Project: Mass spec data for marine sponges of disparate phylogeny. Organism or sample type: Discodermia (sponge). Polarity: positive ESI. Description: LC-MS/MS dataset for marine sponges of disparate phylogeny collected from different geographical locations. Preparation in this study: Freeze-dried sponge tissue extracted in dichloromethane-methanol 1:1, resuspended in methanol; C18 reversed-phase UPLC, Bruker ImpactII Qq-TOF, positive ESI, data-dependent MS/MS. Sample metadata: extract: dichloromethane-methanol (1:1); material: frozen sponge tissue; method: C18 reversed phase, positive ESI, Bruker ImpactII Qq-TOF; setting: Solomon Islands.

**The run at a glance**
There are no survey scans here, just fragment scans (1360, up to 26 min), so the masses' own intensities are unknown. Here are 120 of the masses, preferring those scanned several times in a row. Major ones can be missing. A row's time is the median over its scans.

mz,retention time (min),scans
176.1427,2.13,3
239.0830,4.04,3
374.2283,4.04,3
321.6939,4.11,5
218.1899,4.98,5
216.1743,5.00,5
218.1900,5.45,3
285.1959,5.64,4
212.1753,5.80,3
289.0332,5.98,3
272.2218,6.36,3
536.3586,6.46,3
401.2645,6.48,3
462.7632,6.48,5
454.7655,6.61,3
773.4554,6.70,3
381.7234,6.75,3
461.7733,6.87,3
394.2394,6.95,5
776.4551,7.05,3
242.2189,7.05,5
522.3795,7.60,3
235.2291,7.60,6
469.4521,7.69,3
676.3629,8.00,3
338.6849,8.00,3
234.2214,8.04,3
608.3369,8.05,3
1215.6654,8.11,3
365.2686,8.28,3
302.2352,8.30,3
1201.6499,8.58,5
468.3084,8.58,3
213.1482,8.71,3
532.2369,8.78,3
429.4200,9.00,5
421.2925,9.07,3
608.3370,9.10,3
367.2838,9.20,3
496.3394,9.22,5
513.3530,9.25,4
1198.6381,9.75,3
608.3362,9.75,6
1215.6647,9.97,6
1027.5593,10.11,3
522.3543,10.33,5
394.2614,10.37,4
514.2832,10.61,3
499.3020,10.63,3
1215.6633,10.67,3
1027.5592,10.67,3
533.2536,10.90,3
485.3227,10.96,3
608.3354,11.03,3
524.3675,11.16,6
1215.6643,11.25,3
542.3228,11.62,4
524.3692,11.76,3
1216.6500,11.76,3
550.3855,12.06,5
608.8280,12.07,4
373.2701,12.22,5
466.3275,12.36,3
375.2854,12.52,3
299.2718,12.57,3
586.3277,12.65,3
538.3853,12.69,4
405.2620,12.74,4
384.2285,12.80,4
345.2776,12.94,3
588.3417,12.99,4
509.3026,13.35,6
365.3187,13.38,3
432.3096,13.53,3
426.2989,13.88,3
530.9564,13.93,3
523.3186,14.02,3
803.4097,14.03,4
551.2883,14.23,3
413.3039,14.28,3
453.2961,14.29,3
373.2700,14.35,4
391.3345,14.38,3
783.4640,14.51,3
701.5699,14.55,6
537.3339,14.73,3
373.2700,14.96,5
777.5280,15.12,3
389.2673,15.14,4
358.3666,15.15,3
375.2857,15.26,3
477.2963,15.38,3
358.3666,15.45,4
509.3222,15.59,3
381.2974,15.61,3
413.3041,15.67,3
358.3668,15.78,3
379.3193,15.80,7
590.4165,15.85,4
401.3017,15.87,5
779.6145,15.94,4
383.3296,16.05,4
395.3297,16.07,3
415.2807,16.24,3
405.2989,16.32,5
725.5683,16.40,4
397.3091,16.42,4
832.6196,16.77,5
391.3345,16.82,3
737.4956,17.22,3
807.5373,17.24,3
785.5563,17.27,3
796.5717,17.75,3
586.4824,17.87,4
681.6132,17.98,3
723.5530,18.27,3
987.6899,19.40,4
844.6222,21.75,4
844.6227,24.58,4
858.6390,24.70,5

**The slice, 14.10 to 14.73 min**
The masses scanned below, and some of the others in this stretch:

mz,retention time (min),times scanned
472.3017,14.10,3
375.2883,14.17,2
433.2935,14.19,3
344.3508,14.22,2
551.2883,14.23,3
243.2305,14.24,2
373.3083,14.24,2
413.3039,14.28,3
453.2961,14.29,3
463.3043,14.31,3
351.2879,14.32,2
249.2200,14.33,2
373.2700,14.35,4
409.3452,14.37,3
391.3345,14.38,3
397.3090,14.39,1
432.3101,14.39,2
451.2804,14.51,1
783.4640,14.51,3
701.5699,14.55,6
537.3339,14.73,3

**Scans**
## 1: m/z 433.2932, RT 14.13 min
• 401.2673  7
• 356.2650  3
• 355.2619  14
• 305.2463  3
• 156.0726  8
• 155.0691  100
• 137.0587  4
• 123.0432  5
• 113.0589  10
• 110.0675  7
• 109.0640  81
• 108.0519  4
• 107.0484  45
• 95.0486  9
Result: The ion is C26H41O5+.
Fragment ions:
95.0486: C6H7O+
107.0484: C7H7O+
109.0640: C7H9O+
113.0589: C6H9O2+
123.0432: C7H7O2+
137.0587: C8H9O2+
155.0691: C8H11O3+
355.2619: C24H35O2+ (loss of C2H6O3)
401.2673: C25H37O4+ (loss of CH4O)

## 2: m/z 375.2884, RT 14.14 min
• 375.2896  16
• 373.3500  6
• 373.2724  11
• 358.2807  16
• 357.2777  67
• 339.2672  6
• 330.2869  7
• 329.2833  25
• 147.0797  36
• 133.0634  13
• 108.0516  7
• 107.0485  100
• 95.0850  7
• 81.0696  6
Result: The ion is C24H39O3+.
Fragment ions:
81.0696: C6H9+
95.0850: C7H11+
107.0485: C7H7O+
133.0634: C9H9O+
147.0797: C10H11O+
329.2833: C23H37O+ (loss of CH2O2)
339.2672: C24H35O+ (loss of 2 H2O)
357.2777: C24H37O2+ (loss of H2O)
375.2896: C24H39O3+ (precursor)

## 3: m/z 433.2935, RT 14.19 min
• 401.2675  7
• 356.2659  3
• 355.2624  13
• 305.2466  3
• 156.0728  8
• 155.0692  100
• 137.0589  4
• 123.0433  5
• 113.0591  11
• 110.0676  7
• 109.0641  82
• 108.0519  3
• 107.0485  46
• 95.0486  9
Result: The ion is C26H41O5+.
Fragment ions:
95.0486: C6H7O+
107.0485: C7H7O+
109.0641: C7H9O+
113.0591: C6H9O2+
123.0433: C7H7O2+
137.0589: C8H9O2+
155.0692: C8H11O3+
355.2624: C24H35O2+ (loss of C2H6O3)
401.2675: C25H37O4+ (loss of CH4O)

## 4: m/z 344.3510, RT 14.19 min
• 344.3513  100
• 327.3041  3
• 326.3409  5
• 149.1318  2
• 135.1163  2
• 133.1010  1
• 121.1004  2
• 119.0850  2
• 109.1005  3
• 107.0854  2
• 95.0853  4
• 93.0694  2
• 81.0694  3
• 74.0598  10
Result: Ion C21H46NO2+, likely [M+H]+ of C21H45NO2; structure open.
Fragment ions:
74.0598: C3H8NO+
81.0694: C6H9+
93.0694: C7H9+
95.0853: C7H11+
107.0854: C8H11+
109.1005: C8H13+
121.1004: C9H13+
135.1163: C10H15+
149.1318: C11H17+
326.3409: C21H44NO+ (loss of H2O)
344.3513: C21H46NO2+ (precursor)

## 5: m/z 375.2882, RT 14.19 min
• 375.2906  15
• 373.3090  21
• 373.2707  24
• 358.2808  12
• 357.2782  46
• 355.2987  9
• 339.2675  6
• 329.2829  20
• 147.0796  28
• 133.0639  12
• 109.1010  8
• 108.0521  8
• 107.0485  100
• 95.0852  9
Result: The ion is C24H39O3+.
Fragment ions:
95.0852: C7H11+
107.0485: C7H7O+
109.1010: C8H13+
133.0639: C9H9O+
147.0796: C10H11O+
329.2829: C23H37O+ (loss of CH2O2)
339.2675: C24H35O+ (loss of 2 H2O)
357.2782: C24H37O2+ (loss of H2O)
375.2906: C24H39O3+ (precursor)

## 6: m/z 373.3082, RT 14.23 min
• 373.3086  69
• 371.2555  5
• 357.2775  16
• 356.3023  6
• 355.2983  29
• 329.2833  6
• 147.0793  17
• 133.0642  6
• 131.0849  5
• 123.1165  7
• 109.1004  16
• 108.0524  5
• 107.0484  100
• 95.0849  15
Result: The ion is C25H41O2+.
Fragment ions:
95.0849: C7H11+
107.0484: C7H7O+
109.1004: C8H13+
123.1165: C9H15+
131.0849: C10H11+
133.0642: C9H9O+
147.0793: C10H11O+
329.2833: C23H37O+ (loss of C2H4O)
355.2983: C25H39O+ (loss of H2O)
357.2775: C24H37O2+ (loss of CH4)
373.3086: C25H41O2+ (precursor)

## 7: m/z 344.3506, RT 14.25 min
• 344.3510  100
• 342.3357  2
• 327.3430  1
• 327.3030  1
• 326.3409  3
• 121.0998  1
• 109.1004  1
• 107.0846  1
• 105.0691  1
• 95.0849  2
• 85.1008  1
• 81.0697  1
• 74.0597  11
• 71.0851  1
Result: Ion C21H46NO2+, likely [M+H]+ of C21H45NO2; structure open.
Fragment ions:
71.0851: C5H11+
74.0597: C3H8NO+
81.0697: C6H9+
85.1008: C6H13+
95.0849: C7H11+
107.0846: C8H11+
109.1004: C8H13+
121.0998: C9H13+
326.3409: C21H44NO+ (loss of H2O)
344.3510: C21H46NO2+ (precursor)

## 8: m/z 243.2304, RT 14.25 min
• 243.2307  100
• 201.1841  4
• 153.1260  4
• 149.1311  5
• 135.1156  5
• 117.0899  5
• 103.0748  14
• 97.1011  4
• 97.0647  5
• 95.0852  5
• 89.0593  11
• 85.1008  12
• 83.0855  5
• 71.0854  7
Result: Tentatively the lipid FA 15:0 (C15H30O2, [M+H]+).
Fragment ions:
71.0854: C5H11+
83.0855: C6H11+
85.1008: C6H13+
95.0852: C7H11+
97.0647: C6H9O+
97.1011: C7H13+
103.0748: C5H11O2+
117.0899: C6H13O2+
201.1841: C12H25O2+ (loss of C3H6)
243.2307: C15H31O2+ (precursor)

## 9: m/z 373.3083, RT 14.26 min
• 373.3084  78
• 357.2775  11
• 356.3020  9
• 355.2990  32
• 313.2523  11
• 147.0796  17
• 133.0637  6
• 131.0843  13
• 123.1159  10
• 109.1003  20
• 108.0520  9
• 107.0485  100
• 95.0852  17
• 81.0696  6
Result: The ion is C25H41O2+.
Fragment ions:
81.0696: C6H9+
95.0852: C7H11+
107.0485: C7H7O+
109.1003: C8H13+
123.1159: C9H15+
131.0843: C10H11+
133.0637: C9H9O+
147.0796: C10H11O+
313.2523: C22H33O+ (loss of C3H8O)
355.2990: C25H39O+ (loss of H2O)
357.2775: C24H37O2+ (loss of CH4)
373.3084: C25H41O2+ (precursor)

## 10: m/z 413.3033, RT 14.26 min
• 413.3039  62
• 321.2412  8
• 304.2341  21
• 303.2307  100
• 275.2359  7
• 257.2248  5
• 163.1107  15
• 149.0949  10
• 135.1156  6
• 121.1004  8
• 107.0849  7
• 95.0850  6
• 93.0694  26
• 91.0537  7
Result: Tentative composition C27H41O3+.
Fragment ions:
91.0537: C7H7+
93.0694: C7H9+
95.0850: C7H11+
107.0849: C8H11+
121.1004: C9H13+
135.1156: C10H15+
149.0949: C10H13O+
163.1107: C11H15O+
257.2248: C19H29+
275.2359: C19H31O+
303.2307: C20H31O2+
321.2412: C20H33O3+ (loss of C7H8)
413.3039: C27H41O3+ (precursor)

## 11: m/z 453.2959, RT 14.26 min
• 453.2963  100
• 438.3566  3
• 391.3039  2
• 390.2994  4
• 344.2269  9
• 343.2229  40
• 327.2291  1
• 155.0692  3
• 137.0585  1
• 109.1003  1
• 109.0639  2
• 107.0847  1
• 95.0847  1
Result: Candidate ion formulas, none certain: C24H41N2O6+ 0.12.

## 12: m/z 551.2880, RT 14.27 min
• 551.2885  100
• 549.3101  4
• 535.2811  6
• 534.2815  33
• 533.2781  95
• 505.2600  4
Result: Candidate ion formulas, none certain: C33H40N2NaO4+ 0.86. If right, neutral C33H40N2O4, [M+Na]+. Losses from the precursor: H2O to 533.2781.

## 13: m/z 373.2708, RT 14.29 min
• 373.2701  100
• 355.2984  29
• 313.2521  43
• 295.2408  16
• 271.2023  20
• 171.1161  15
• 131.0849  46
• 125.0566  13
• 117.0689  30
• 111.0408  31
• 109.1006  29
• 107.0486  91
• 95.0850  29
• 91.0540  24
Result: Ion C22H38NaO3+, likely [M+Na]+ of C22H38O3; structure open. A better scan would help confirm this.
Fragment ions:
91.0540: C7H7+
95.0850: C7H11+
107.0486: C7H7O+
109.1006: C8H13+
111.0408: C4H8NaO2+
117.0689: C9H9+
125.0566: C5H10NaO2+
131.0849: C10H11+
171.1161: C13H15+
271.2023: C17H28NaO+
295.2408: C22H31+
313.2521: C22H33O+
373.2701: C22H38NaO3+ (precursor)

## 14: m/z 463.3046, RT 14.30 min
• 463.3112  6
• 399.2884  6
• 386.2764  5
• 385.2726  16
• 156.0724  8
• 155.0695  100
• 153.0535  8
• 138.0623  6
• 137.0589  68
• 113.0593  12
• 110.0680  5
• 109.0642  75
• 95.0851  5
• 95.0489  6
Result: The ion is C27H43O6+.
Fragment ions:
95.0489: C6H7O+
95.0851: C7H11+
109.0642: C7H9O+
113.0593: C6H9O2+
137.0589: C8H9O2+
153.0535: C8H9O3+
155.0695: C8H11O3+
385.2726: C25H37O3+ (loss of C2H6O3)
399.2884: C26H39O3+ (loss of CH2O2 + H2O)

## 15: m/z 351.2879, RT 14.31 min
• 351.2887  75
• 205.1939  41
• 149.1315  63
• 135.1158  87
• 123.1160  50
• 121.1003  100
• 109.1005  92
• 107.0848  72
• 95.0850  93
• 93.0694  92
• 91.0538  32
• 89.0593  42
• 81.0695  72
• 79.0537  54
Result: The ion is C22H39O3+.
Fragment ions:
79.0537: C6H7+
81.0695: C6H9+
91.0538: C7H7+
93.0694: C7H9+
95.0850: C7H11+
107.0848: C8H11+
109.1005: C8H13+
121.1003: C9H13+
123.1160: C9H15+
135.1158: C10H15+
149.1315: C11H17+
205.1939: C15H25+
351.2887: C22H39O3+ (precursor)

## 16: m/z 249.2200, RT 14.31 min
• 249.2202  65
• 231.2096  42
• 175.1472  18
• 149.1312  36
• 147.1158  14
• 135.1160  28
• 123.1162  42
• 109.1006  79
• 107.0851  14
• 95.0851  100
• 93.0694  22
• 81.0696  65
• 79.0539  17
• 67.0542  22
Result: The ion is C17H29O+.
Fragment ions:
67.0542: C5H7+
79.0539: C6H7+
81.0696: C6H9+
93.0694: C7H9+
95.0851: C7H11+
107.0851: C8H11+
109.1006: C8H13+
123.1162: C9H15+
135.1160: C10H15+
147.1158: C11H15+
149.1312: C11H17+
175.1472: C13H19+ (loss of C4H10O)
231.2096: C17H27+ (loss of H2O)
249.2202: C17H29O+ (precursor)

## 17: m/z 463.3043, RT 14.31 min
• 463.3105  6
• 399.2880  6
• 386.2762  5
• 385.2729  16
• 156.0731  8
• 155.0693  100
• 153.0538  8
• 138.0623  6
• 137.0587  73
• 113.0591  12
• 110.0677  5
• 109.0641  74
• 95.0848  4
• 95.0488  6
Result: The ion is C27H43O6+.
Fragment ions:
95.0488: C6H7O+
95.0848: C7H11+
109.0641: C7H9O+
113.0591: C6H9O2+
137.0587: C8H9O2+
153.0538: C8H9O3+
155.0693: C8H11O3+
385.2729: C25H37O3+ (loss of C2H6O3)
399.2880: C26H39O3+ (loss of CH2O2 + H2O)

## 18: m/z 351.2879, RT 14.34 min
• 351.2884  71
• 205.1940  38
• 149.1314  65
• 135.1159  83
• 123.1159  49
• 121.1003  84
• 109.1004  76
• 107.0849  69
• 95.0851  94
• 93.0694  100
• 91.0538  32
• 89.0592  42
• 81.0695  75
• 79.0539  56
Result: The ion is C22H39O3+.
Fragment ions:
79.0539: C6H7+
81.0695: C6H9+
91.0538: C7H7+
93.0694: C7H9+
95.0851: C7H11+
107.0849: C8H11+
109.1004: C8H13+
121.1003: C9H13+
123.1159: C9H15+
135.1159: C10H15+
149.1314: C11H17+
205.1940: C15H25+
351.2884: C22H39O3+ (precursor)

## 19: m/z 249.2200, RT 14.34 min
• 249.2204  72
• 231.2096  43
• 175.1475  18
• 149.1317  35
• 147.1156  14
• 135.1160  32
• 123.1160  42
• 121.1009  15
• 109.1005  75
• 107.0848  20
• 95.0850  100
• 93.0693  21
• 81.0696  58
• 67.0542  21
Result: The ion is C17H29O+.
Fragment ions:
67.0542: C5H7+
81.0696: C6H9+
93.0693: C7H9+
95.0850: C7H11+
107.0848: C8H11+
109.1005: C8H13+
121.1009: C9H13+
123.1160: C9H15+
135.1160: C10H15+
147.1156: C11H15+
149.1317: C11H17+
175.1475: C13H19+ (loss of C4H10O)
231.2096: C17H27+ (loss of H2O)
249.2204: C17H29O+ (precursor)

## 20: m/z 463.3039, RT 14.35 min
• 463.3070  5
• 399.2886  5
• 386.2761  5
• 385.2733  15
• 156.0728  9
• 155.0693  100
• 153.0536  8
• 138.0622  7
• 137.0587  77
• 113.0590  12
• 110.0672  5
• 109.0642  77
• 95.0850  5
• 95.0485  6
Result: The ion is C27H43O6+.
Fragment ions:
95.0485: C6H7O+
95.0850: C7H11+
109.0642: C7H9O+
113.0590: C6H9O2+
137.0587: C8H9O2+
153.0536: C8H9O3+
155.0693: C8H11O3+
385.2733: C25H37O3+ (loss of C2H6O3)
399.2886: C26H39O3+ (loss of CH2O2 + H2O)
463.3070: C27H43O6+ (precursor)

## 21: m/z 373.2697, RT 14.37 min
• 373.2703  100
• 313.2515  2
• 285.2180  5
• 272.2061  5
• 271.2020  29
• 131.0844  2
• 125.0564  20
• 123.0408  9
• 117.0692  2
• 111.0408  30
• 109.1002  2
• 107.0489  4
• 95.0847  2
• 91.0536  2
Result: Ion C22H38NaO3+, likely [M+Na]+ of C22H38O3; structure open.
Fragment ions:
91.0536: C7H7+
95.0847: C7H11+
107.0489: C7H7O+
109.1002: C8H13+
111.0408: C4H8NaO2+
117.0692: C9H9+
123.0408: C5H8NaO2+
125.0564: C5H10NaO2+
131.0844: C10H11+
271.2020: C17H28NaO+
285.2180: C18H30NaO+ (loss of C4H8O2)
313.2515: C22H33O+
373.2703: C22H38NaO3+ (precursor)

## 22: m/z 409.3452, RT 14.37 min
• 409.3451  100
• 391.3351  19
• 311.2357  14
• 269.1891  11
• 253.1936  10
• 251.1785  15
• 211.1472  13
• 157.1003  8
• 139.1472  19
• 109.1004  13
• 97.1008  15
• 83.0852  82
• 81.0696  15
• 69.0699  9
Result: The ion is C29H45O+. Class: Steroids and steroid derivatives.
Fragment ions:
69.0699: C5H9+
81.0696: C6H9+
83.0852: C6H11+
97.1008: C7H13+
109.1004: C8H13+
139.1472: C10H19+
157.1003: C12H13+
211.1472: C16H19+
251.1785: C19H23+
253.1936: C19H25+
269.1891: C19H25O+
311.2357: C22H31O+ (loss of C7H14)
391.3351: C29H43+ (loss of H2O)
409.3451: C29H45O+ (precursor)

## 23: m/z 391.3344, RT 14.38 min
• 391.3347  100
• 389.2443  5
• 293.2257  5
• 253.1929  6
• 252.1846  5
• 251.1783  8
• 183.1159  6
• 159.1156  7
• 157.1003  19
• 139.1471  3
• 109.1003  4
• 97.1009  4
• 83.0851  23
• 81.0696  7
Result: Tentative composition C29H43+.
Fragment ions:
81.0696: C6H9+
83.0851: C6H11+
97.1009: C7H13+
109.1003: C8H13+
139.1471: C10H19+
157.1003: C12H13+
159.1156: C12H15+
183.1159: C14H15+
251.1783: C19H23+
252.1846: C19H24+•
253.1929: C19H25+
293.2257: C22H29+ (loss of C7H14)
391.3347: C29H43+ (precursor)

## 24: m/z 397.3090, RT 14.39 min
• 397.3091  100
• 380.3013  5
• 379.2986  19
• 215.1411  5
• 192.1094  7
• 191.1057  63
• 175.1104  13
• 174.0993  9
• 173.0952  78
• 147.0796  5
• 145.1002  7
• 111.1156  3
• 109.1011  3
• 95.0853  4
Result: Ion C27H41O2+, likely [M+H]+ of C27H40O2; structure open. Class: Steroids and steroid derivatives.
Possible structures for C27H40O2 [M+H]+ (probability):
CC(C)=CCCC(C)C1CCC2C3=C(CCC21C)C1(C)CCC(O)CC1=CC3=O (in silico), p=0.13
other, p=0.87
Fragment ions:
95.0853: C7H11+
109.1011: C8H13+
145.1002: C11H13+
147.0796: C10H11O+
173.0952: C12H13O+
175.1104: C12H15O+
191.1057: C12H15O2+
215.1411: C15H19O+
379.2986: C27H39O+ (loss of H2O)
397.3091: C27H41O2+ (precursor)

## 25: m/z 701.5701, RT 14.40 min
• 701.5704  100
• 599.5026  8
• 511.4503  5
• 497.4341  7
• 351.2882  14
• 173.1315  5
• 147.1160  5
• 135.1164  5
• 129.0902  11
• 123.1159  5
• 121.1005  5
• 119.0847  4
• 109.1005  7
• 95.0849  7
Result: The ion at 351.2882 would be the monomer if this is a proton-bound dimer. Candidate ion formulas, none certain: C44H77O6+ 0.52. If right, neutral C44H76O6, [M+H]+. Under C44H77O6+: assigned product ions: 599.5026 C39H67O4+, 511.4503 C35H59O2+, 497.4341 C34H57O2+, 351.2882 C22H39O3+, 173.1315 C13H17+, 147.1160 C11H15+, 135.1164 C10H15+, 129.0902 C7H13O2+, 123.1159 C9H15+, 121.1005 C9H13+, 119.0847 C9H11+, 109.1005 C8H13+, 95.0849 C7H11+.

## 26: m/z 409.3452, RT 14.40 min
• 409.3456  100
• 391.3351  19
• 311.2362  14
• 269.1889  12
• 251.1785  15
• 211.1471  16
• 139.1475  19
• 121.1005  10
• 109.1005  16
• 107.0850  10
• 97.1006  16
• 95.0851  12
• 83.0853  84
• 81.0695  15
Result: The ion is C29H45O+. Class: Steroids and steroid derivatives.
Fragment ions:
81.0695: C6H9+
83.0853: C6H11+
95.0851: C7H11+
97.1006: C7H13+
107.0850: C8H11+
109.1005: C8H13+
121.1005: C9H13+
139.1475: C10H19+
211.1471: C16H19+
251.1785: C19H23+
269.1889: C19H25O+
311.2362: C22H31O+ (loss of C7H14)
391.3351: C29H43+ (loss of H2O)
409.3456: C29H45O+ (precursor)

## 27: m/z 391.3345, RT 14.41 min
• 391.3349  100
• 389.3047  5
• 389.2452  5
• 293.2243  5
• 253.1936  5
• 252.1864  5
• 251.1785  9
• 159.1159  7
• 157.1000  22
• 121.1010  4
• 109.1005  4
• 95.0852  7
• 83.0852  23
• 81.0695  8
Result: Tentative composition C29H43+.
Fragment ions:
81.0695: C6H9+
83.0852: C6H11+
95.0852: C7H11+
109.1005: C8H13+
121.1010: C9H13+
157.1000: C12H13+
159.1159: C12H15+
251.1785: C19H23+
252.1864: C19H24+•
253.1936: C19H25+
293.2243: C22H29+ (loss of C7H14)
391.3349: C29H43+ (precursor)

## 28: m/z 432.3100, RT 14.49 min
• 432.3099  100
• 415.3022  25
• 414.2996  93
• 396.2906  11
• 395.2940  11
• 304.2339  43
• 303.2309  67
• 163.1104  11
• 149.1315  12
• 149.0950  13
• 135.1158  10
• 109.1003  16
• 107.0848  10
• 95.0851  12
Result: The ion is C26H42NO4+.
Fragment ions:
95.0851: C7H11+
107.0848: C8H11+
109.1003: C8H13+
135.1158: C10H15+
149.0950: C10H13O+
149.1315: C11H17+
163.1104: C11H15O+
303.2309: C20H31O2+
396.2906: C26H38NO2+ (loss of 2 H2O)
414.2996: C26H40NO3+ (loss of H2O)
432.3099: C26H42NO4+ (precursor)

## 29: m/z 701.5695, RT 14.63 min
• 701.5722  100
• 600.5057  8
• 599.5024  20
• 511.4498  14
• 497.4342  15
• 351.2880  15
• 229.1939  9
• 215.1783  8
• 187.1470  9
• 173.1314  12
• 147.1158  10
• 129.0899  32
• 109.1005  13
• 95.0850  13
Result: Candidate ion formulas, none certain: C44H77O6+ 0.53. If right, neutral C44H76O6, [M+H]+. Under C44H77O6+: assigned ions: 599.5024 C39H67O4+, 511.4498 C35H59O2+, 497.4342 C34H57O2+, 351.2880 C22H39O3+, 229.1939 C17H25+, 215.1783 C16H23+, 187.1470 C14H19+, 173.1314 C13H17+, 147.1158 C11H15+, 129.0899 C7H13O2+, 109.1005 C8H13+, 95.0850 C7H11+.

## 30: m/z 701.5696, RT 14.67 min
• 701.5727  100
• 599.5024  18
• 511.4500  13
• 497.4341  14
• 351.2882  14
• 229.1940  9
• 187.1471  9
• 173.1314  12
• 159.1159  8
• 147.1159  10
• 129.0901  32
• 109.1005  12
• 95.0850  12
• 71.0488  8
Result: Candidate ion formulas, none certain: C44H77O6+ 0.52. If right, neutral C44H76O6, [M+H]+. Under C44H77O6+: peaks explained: 599.5024 C39H67O4+, 511.4500 C35H59O2+, 497.4341 C34H57O2+, 351.2882 C22H39O3+, 229.1940 C17H25+, 187.1471 C14H19+, 173.1314 C13H17+, 159.1159 C12H15+, 147.1159 C11H15+, 129.0901 C7H13O2+, 109.1005 C8H13+, 95.0850 C7H11+, 71.0488 C4H7O+.

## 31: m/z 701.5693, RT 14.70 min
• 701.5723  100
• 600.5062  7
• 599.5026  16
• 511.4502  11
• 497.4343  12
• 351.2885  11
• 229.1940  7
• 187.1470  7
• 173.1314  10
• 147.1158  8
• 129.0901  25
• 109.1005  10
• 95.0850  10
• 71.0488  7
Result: Candidate ion formulas, none certain: C44H77O6+ 0.53. If right, neutral C44H76O6, [M+H]+. Under C44H77O6+: assigned product ions: 599.5026 C39H67O4+, 511.4502 C35H59O2+, 497.4343 C34H57O2+, 351.2885 C22H39O3+, 229.1940 C17H25+, 187.1470 C14H19+, 173.1314 C13H17+, 147.1158 C11H15+, 129.0901 C7H13O2+, 109.1005 C8H13+, 95.0850 C7H11+, 71.0488 C4H7O+.

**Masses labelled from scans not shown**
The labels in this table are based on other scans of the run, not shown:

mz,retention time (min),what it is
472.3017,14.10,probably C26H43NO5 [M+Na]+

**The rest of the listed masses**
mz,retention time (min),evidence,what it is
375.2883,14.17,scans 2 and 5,C24H39O3+
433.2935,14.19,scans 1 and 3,C26H41O5+
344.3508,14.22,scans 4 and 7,probably C21H45NO2 [M+H]+
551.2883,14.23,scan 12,unlabelled
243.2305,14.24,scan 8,"tentatively FA 15:0, C15H30O2 [M+H]+"
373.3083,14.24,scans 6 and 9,C25H41O2+
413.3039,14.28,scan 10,tentatively C27H41O3+
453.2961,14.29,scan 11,unlabelled
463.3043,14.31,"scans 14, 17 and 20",C27H43O6+
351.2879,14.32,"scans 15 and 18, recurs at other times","C22H39O3+ (perhaps background, or a peak's tail)"
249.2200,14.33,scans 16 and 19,C17H29O+
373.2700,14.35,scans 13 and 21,probably C22H38O3 [M+Na]+
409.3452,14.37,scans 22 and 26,C29H45O+
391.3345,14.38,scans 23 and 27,tentatively C29H43+
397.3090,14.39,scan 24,probably C27H40O2 [M+H]+
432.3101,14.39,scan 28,C26H42NO4+
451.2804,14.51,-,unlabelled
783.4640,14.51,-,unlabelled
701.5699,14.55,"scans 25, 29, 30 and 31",unlabelled
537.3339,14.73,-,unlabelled